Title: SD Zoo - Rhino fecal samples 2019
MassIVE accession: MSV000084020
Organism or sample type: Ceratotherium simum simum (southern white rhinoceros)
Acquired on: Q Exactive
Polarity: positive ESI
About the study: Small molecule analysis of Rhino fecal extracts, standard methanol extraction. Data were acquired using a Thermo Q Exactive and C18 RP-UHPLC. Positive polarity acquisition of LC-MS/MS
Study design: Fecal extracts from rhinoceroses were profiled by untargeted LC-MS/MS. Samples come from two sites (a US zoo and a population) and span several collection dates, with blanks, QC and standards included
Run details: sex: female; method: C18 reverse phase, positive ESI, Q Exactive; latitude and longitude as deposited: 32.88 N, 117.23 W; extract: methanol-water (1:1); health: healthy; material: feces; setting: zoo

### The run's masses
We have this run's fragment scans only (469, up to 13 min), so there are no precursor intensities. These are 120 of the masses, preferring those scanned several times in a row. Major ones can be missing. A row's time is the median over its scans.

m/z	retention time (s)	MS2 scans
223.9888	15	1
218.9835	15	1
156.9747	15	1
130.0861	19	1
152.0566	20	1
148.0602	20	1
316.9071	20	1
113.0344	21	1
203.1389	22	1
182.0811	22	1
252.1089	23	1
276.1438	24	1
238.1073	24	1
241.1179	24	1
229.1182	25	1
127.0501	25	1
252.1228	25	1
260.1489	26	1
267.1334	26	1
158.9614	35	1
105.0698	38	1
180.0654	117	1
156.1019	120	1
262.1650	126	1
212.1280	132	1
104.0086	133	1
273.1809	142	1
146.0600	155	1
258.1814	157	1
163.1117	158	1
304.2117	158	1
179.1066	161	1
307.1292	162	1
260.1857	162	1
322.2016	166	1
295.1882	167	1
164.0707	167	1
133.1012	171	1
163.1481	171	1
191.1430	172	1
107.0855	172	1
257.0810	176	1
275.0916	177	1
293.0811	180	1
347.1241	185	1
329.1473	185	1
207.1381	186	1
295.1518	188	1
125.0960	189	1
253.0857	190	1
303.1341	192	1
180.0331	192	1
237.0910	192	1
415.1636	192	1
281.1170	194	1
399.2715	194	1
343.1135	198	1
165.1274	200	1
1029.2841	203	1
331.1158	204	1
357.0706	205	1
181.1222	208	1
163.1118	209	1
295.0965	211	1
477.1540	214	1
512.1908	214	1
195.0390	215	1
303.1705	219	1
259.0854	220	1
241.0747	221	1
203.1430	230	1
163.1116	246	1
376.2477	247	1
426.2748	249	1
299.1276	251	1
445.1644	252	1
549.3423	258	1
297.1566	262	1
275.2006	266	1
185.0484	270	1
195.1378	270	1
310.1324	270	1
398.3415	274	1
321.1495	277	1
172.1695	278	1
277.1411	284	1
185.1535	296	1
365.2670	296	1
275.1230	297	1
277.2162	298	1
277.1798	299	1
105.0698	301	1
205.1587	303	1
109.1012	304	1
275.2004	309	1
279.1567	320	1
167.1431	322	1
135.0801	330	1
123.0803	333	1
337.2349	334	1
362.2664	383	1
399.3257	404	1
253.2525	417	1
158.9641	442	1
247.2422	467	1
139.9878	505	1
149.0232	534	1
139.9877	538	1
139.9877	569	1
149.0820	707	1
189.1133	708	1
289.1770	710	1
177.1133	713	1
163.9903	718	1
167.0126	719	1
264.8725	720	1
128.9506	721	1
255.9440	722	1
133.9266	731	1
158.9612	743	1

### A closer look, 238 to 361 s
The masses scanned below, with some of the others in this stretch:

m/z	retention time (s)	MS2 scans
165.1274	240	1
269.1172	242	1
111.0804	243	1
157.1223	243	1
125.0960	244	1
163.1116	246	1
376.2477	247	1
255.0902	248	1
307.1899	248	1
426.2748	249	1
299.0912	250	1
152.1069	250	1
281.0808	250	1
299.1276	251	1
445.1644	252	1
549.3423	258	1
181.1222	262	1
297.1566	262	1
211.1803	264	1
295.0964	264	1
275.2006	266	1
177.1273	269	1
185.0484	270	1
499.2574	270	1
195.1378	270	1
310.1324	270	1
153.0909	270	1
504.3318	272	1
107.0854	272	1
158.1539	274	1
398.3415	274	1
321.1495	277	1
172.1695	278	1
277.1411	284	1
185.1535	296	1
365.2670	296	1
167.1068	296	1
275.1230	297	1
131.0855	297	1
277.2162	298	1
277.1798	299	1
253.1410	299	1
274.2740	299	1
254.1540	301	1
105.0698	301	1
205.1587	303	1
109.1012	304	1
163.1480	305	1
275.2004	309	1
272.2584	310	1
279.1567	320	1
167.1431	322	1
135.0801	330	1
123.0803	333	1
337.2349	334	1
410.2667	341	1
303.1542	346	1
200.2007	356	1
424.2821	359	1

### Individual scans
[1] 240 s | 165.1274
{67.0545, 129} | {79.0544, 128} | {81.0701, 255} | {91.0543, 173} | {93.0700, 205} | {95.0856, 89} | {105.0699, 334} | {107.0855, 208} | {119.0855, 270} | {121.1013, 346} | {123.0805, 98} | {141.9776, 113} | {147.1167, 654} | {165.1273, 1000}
Composition C11H17O+; not identified further. Class: Organooxygen compounds.
Fragment ions:
67.0545: C5H7+
79.0544: C6H7+
81.0701: C6H9+
91.0543: C7H7+
93.0700: C7H9+
95.0856: C7H11+
105.0699: C8H9+
107.0855: C8H11+
119.0855: C9H11+
121.1013: C9H13+
123.0805: C8H11O+
147.1167: C11H15+
165.1273: C11H17O+ precursor

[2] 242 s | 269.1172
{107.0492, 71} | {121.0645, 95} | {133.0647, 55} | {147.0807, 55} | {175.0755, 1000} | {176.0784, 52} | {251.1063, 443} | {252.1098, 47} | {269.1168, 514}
Composition C17H17O3+; not identified further.
Fragment ions:
107.0492: C7H7O+
121.0645: C8H9O+
133.0647: C9H9O+
147.0807: C10H11O+
175.0755: C11H11O2+
251.1063: C17H15O2+
269.1168: C17H17O3+ precursor

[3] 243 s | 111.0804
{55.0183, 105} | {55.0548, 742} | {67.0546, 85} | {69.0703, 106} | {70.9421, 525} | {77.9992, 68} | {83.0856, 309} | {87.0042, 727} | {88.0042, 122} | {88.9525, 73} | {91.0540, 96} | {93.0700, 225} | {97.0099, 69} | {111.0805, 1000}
Composition C7H11O+; not identified further.
Fragment ions:
55.0183: C3H3O+
55.0548: C4H7+
67.0546: C5H7+
69.0703: C5H9+
83.0856: C6H11+
93.0700: C7H9+
111.0805: C7H11O+ precursor

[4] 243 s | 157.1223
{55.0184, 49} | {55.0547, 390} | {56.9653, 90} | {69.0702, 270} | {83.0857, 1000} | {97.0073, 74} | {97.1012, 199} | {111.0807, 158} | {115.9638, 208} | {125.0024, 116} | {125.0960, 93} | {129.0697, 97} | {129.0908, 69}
Composition C9H17O2+; not identified further.
Candidates for C9H16O2 [M+H]+, with the chance of each:
Ethyl 4-heptenoate, CCC=CCCC(=O)OCC 18%
ethyl 5-methylhex-5-enoate, C=C(C)CCCC(=O)OCC 4%
not listed 78%
Fragment ions:
55.0184: C3H3O+
55.0547: C4H7+
69.0702: C5H9+
83.0857: C6H11+
97.1012: C7H13+
111.0807: C7H11O+
125.0960: C8H13O+
129.0908: C7H13O2+

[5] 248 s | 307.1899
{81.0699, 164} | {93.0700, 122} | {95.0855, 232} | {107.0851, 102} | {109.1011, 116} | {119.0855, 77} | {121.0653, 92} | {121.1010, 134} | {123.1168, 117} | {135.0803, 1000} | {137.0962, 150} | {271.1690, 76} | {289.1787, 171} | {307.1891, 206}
Composition C18H27O4+; not identified further.
Fragment ions:
81.0699: C6H9+
93.0700: C7H9+
95.0855: C7H11+
107.0851: C8H11+
109.1011: C8H13+
119.0855: C9H11+
121.0653: C8H9O+
121.1010: C9H13+
123.1168: C9H15+
135.0803: C9H11O+
137.0962: C9H13O+
271.1690: C18H23O2+
307.1891: C18H27O4+ precursor

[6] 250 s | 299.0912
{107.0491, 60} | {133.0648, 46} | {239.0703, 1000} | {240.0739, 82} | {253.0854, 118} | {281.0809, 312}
Composition C17H15O5+; not identified further.
Fragment ions:
107.0491: C7H7O+
133.0648: C9H9O+
239.0703: C15H11O3+
253.0854: C16H13O3+
281.0809: C17H13O4+

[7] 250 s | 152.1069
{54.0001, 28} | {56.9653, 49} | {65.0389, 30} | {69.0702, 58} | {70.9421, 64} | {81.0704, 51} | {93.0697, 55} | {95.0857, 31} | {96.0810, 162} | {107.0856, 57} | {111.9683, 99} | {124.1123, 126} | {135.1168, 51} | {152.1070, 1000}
Composition C9H14NO+; not identified further.
Fragment ions:
65.0389: C5H5+
69.0702: C5H9+
81.0704: C6H9+
93.0697: C7H9+
95.0857: C7H11+
96.0810: C6H10N+
107.0856: C8H11+
124.1123: C8H14N+
152.1070: C9H14NO+ precursor

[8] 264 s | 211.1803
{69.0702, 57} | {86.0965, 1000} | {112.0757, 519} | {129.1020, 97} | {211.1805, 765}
Composition C12H23N2O+; not identified further.
Fragment ions:
69.0702: C5H9+
86.0965: C5H12N+
112.0757: C6H10NO+
129.1020: C6H13N2O+
211.1805: C12H23N2O+ precursor

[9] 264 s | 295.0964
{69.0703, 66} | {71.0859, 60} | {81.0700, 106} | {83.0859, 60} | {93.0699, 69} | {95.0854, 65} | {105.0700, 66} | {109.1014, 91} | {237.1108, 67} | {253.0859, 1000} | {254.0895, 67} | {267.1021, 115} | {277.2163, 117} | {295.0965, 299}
Composition C18H15O4+; not identified further.
Fragment ions:
81.0700: C6H9+
93.0699: C7H9+
105.0700: C8H9+
253.0859: C16H13O3+
267.1021: C17H15O3+
295.0965: C18H15O4+ precursor

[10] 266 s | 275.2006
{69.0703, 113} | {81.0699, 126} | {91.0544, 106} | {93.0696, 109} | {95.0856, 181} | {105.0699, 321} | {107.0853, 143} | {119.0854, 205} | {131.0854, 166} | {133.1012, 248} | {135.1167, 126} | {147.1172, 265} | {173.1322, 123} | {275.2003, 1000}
Composition C18H27O2+; not identified further. Class: Fatty Acyls.
Fragment ions:
69.0703: C5H9+
81.0699: C6H9+
91.0544: C7H7+
93.0696: C7H9+
95.0856: C7H11+
105.0699: C8H9+
107.0853: C8H11+
119.0854: C9H11+
131.0854: C10H11+
133.1012: C10H13+
135.1167: C10H15+
147.1172: C11H15+
173.1322: C13H17+
275.2003: C18H27O2+ precursor

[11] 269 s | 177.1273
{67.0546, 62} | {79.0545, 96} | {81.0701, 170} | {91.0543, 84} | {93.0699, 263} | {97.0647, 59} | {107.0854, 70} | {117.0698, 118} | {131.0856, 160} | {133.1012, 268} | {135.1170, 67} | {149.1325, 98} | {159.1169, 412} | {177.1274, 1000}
Composition C12H17O+; not identified further.
Fragment ions:
67.0546: C5H7+
79.0545: C6H7+
81.0701: C6H9+
91.0543: C7H7+
93.0699: C7H9+
97.0647: C6H9O+
107.0854: C8H11+
117.0698: C9H9+
131.0856: C10H11+
133.1012: C10H13+
135.1170: C10H15+
149.1325: C11H17+
159.1169: C12H15+
177.1274: C12H17O+ precursor

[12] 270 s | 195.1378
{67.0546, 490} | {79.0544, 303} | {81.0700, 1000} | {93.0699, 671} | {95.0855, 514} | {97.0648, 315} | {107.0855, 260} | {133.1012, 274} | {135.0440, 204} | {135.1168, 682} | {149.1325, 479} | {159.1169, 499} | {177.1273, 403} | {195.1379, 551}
Composition C12H19O2+; not identified further.
Fragment ions:
67.0546: C5H7+
79.0544: C6H7+
81.0700: C6H9+
93.0699: C7H9+
95.0855: C7H11+
97.0648: C6H9O+
107.0855: C8H11+
133.1012: C10H13+
135.1168: C10H15+
149.1325: C11H17+
159.1169: C12H15+
177.1273: C12H17O+
195.1379: C12H19O2+ precursor

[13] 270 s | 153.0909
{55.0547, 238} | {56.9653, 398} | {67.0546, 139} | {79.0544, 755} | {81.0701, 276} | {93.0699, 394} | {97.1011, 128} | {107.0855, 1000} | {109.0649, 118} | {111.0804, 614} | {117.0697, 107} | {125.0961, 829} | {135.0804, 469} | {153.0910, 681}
Composition C9H13O2+; not identified further.
Fragment ions:
55.0547: C4H7+
67.0546: C5H7+
79.0544: C6H7+
81.0701: C6H9+
93.0699: C7H9+
97.1011: C7H13+
107.0855: C8H11+
109.0649: C7H9O+
111.0804: C7H11O+
117.0697: C9H9+
125.0961: C8H13O+
135.0804: C9H11O+
153.0910: C9H13O2+ precursor

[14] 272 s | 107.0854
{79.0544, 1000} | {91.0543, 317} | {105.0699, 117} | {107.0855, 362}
Composition C8H11+; not identified further.
Fragment ions:
79.0544: C6H7+
91.0543: C7H7+
107.0855: C8H11+ precursor

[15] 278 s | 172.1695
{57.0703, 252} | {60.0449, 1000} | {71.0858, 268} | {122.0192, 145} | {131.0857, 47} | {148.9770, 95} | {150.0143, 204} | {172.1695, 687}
C10H22NO+; most likely C10H21NO as [M+H]+. No structure assigned.
Candidates for C10H21NO [M+H]+, with the chance of each:
N-octan-3-ylacetamide, CCCCCC(CC)NC(C)=O 10%
not listed 90%
Fragment ions:
57.0703: C4H9+
60.0449: C2H6NO+
71.0858: C5H11+
172.1695: C10H22NO+ precursor

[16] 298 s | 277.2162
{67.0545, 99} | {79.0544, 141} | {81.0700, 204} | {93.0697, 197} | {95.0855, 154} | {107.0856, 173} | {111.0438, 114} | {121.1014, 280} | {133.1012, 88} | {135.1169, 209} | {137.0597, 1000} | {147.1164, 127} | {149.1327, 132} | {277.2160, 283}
Composition C18H29O2+; not identified further. Class: Fatty Acyls.
Fragment ions:
67.0545: C5H7+
79.0544: C6H7+
81.0700: C6H9+
93.0697: C7H9+
95.0855: C7H11+
107.0856: C8H11+
111.0438: C6H7O2+
121.1014: C9H13+
133.1012: C10H13+
135.1169: C10H15+
137.0597: C8H9O2+
147.1164: C11H15+
149.1327: C11H17+
277.2160: C18H29O2+ precursor

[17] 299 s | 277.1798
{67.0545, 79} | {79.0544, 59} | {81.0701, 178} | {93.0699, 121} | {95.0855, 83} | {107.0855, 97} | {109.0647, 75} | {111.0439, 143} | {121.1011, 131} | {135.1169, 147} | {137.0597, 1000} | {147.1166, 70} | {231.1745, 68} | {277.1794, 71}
Composition C17H25O3+; not identified further.
Fragment ions:
67.0545: C5H7+
79.0544: C6H7+
81.0701: C6H9+
93.0699: C7H9+
95.0855: C7H11+
107.0855: C8H11+
109.0647: C7H9O+
111.0439: C6H7O2+
121.1011: C9H13+
135.1169: C10H15+
137.0597: C8H9O2+
147.1166: C11H15+
231.1745: C16H23O+
277.1794: C17H25O3+ precursor

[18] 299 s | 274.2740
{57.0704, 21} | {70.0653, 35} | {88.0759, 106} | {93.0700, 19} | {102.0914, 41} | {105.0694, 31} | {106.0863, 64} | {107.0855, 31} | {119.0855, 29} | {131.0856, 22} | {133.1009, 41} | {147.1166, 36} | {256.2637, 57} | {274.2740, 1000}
Composition C16H36NO2+; not identified further. Class: Fatty Acyls.
Fragment ions:
57.0704: C4H9+
93.0700: C7H9+
107.0855: C8H11+
256.2637: C16H34NO+
274.2740: C16H36NO2+ precursor

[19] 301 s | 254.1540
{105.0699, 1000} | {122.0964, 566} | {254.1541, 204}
C17H20NO+; most likely C17H19NO as [M+H]+. No structure assigned. Class: Fatty Acyls.
Fragment ions:
105.0699: C8H9+
122.0964: C8H12N+
254.1541: C17H20NO+ precursor

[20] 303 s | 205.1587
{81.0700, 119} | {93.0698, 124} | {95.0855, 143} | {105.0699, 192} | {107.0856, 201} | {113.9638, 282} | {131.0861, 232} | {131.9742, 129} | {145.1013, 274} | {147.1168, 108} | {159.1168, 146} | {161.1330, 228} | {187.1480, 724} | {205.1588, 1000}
Composition C14H21O+; not identified further.
Fragment ions:
81.0700: C6H9+
93.0698: C7H9+
95.0855: C7H11+
105.0699: C8H9+
107.0856: C8H11+
131.0861: C10H11+
145.1013: C11H13+
147.1168: C11H15+
159.1168: C12H15+
161.1330: C12H17+
187.1480: C14H19+
205.1588: C14H21O+ precursor

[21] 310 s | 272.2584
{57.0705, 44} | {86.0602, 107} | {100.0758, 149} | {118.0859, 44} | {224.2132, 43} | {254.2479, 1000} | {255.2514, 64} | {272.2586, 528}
C16H34NO2+; most likely C16H33NO2 as [M+H]+. No structure assigned.
Candidates for C16H33NO2 [M+H]+, with the chance of each:
CCCCCCCCCCCCN1CCOC(O)C1 (in silico) 11%
not listed 89%
Fragment ions:
57.0705: C4H9+
86.0602: C4H8NO+
100.0758: C5H10NO+
118.0859: C5H12NO2+
254.2479: C16H32NO+
272.2586: C16H34NO2+ precursor

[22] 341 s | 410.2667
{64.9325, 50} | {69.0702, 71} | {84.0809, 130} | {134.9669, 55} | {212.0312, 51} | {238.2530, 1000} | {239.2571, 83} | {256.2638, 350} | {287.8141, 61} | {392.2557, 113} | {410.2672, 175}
[M+H]+ of LPE O-14:1, C19H40NO6P.
Fragment ions:
69.0702: C5H9+
84.0809: C5H10N+
212.0312: C5H11NO6P+
238.2530: C16H32N+
256.2638: C16H34NO+
392.2557: C19H39NO5P+
410.2672: C19H41NO6P+ precursor

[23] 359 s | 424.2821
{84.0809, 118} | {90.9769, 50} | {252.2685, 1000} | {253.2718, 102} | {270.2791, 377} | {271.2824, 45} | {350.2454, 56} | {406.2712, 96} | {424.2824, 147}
Level 3: related to LPE O-16:1, with -CH2 (-14.0157 Da). That gives C20H42NO6P ([M+H]+). Reads as one CH2 fewer (demethylated form or lower homolog). The link is tentative.
Fragment ions:
84.0809: C5H10N+
252.2685: C17H34N+
270.2791: C17H36NO+
350.2454: C17H37NO4P+
406.2712: C20H41NO5P+
424.2824: C20H43NO6P+ precursor

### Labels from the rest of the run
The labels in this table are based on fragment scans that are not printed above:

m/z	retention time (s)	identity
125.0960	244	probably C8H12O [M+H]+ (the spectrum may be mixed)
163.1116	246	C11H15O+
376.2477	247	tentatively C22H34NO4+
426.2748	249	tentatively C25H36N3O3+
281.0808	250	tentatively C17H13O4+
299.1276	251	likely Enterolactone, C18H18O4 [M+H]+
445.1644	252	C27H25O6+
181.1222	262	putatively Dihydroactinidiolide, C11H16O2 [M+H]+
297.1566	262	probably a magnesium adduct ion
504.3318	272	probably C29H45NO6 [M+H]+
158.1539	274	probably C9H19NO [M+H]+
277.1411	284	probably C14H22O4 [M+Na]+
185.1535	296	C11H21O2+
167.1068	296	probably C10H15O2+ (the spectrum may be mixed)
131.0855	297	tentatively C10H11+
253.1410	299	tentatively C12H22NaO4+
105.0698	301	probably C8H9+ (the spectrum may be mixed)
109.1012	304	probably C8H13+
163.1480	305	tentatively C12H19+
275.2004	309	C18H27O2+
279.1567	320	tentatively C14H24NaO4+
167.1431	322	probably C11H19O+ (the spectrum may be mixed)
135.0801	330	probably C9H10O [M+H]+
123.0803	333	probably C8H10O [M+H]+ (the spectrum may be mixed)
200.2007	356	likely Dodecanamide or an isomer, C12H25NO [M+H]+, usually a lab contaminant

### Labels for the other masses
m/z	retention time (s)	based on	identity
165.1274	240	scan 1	C11H17O+
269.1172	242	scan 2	C17H17O3+
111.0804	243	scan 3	C7H11O+
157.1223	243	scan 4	C9H17O2+
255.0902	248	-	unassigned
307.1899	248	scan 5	C18H27O4+
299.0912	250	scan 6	C17H15O5+
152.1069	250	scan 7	C9H14NO+
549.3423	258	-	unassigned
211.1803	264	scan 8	C12H23N2O+
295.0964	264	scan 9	C18H15O4+
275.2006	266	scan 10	C18H27O2+
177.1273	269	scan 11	C12H17O+
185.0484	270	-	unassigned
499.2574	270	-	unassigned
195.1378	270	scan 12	C12H19O2+
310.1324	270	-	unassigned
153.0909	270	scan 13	C9H13O2+
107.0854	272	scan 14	C8H11+
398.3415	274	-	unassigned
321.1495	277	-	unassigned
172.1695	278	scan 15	probably C10H21NO [M+H]+
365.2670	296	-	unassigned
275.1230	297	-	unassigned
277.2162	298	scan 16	C18H29O2+
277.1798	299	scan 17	C17H25O3+
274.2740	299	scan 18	C16H36NO2+
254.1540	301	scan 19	probably C17H19NO [M+H]+
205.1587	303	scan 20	C14H21O+
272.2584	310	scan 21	probably C16H33NO2 [M+H]+
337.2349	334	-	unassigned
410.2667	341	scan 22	LPE O-14:1, C19H40NO6P [M+H]+
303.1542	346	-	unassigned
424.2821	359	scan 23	probably C20H42NO6P [M+H]+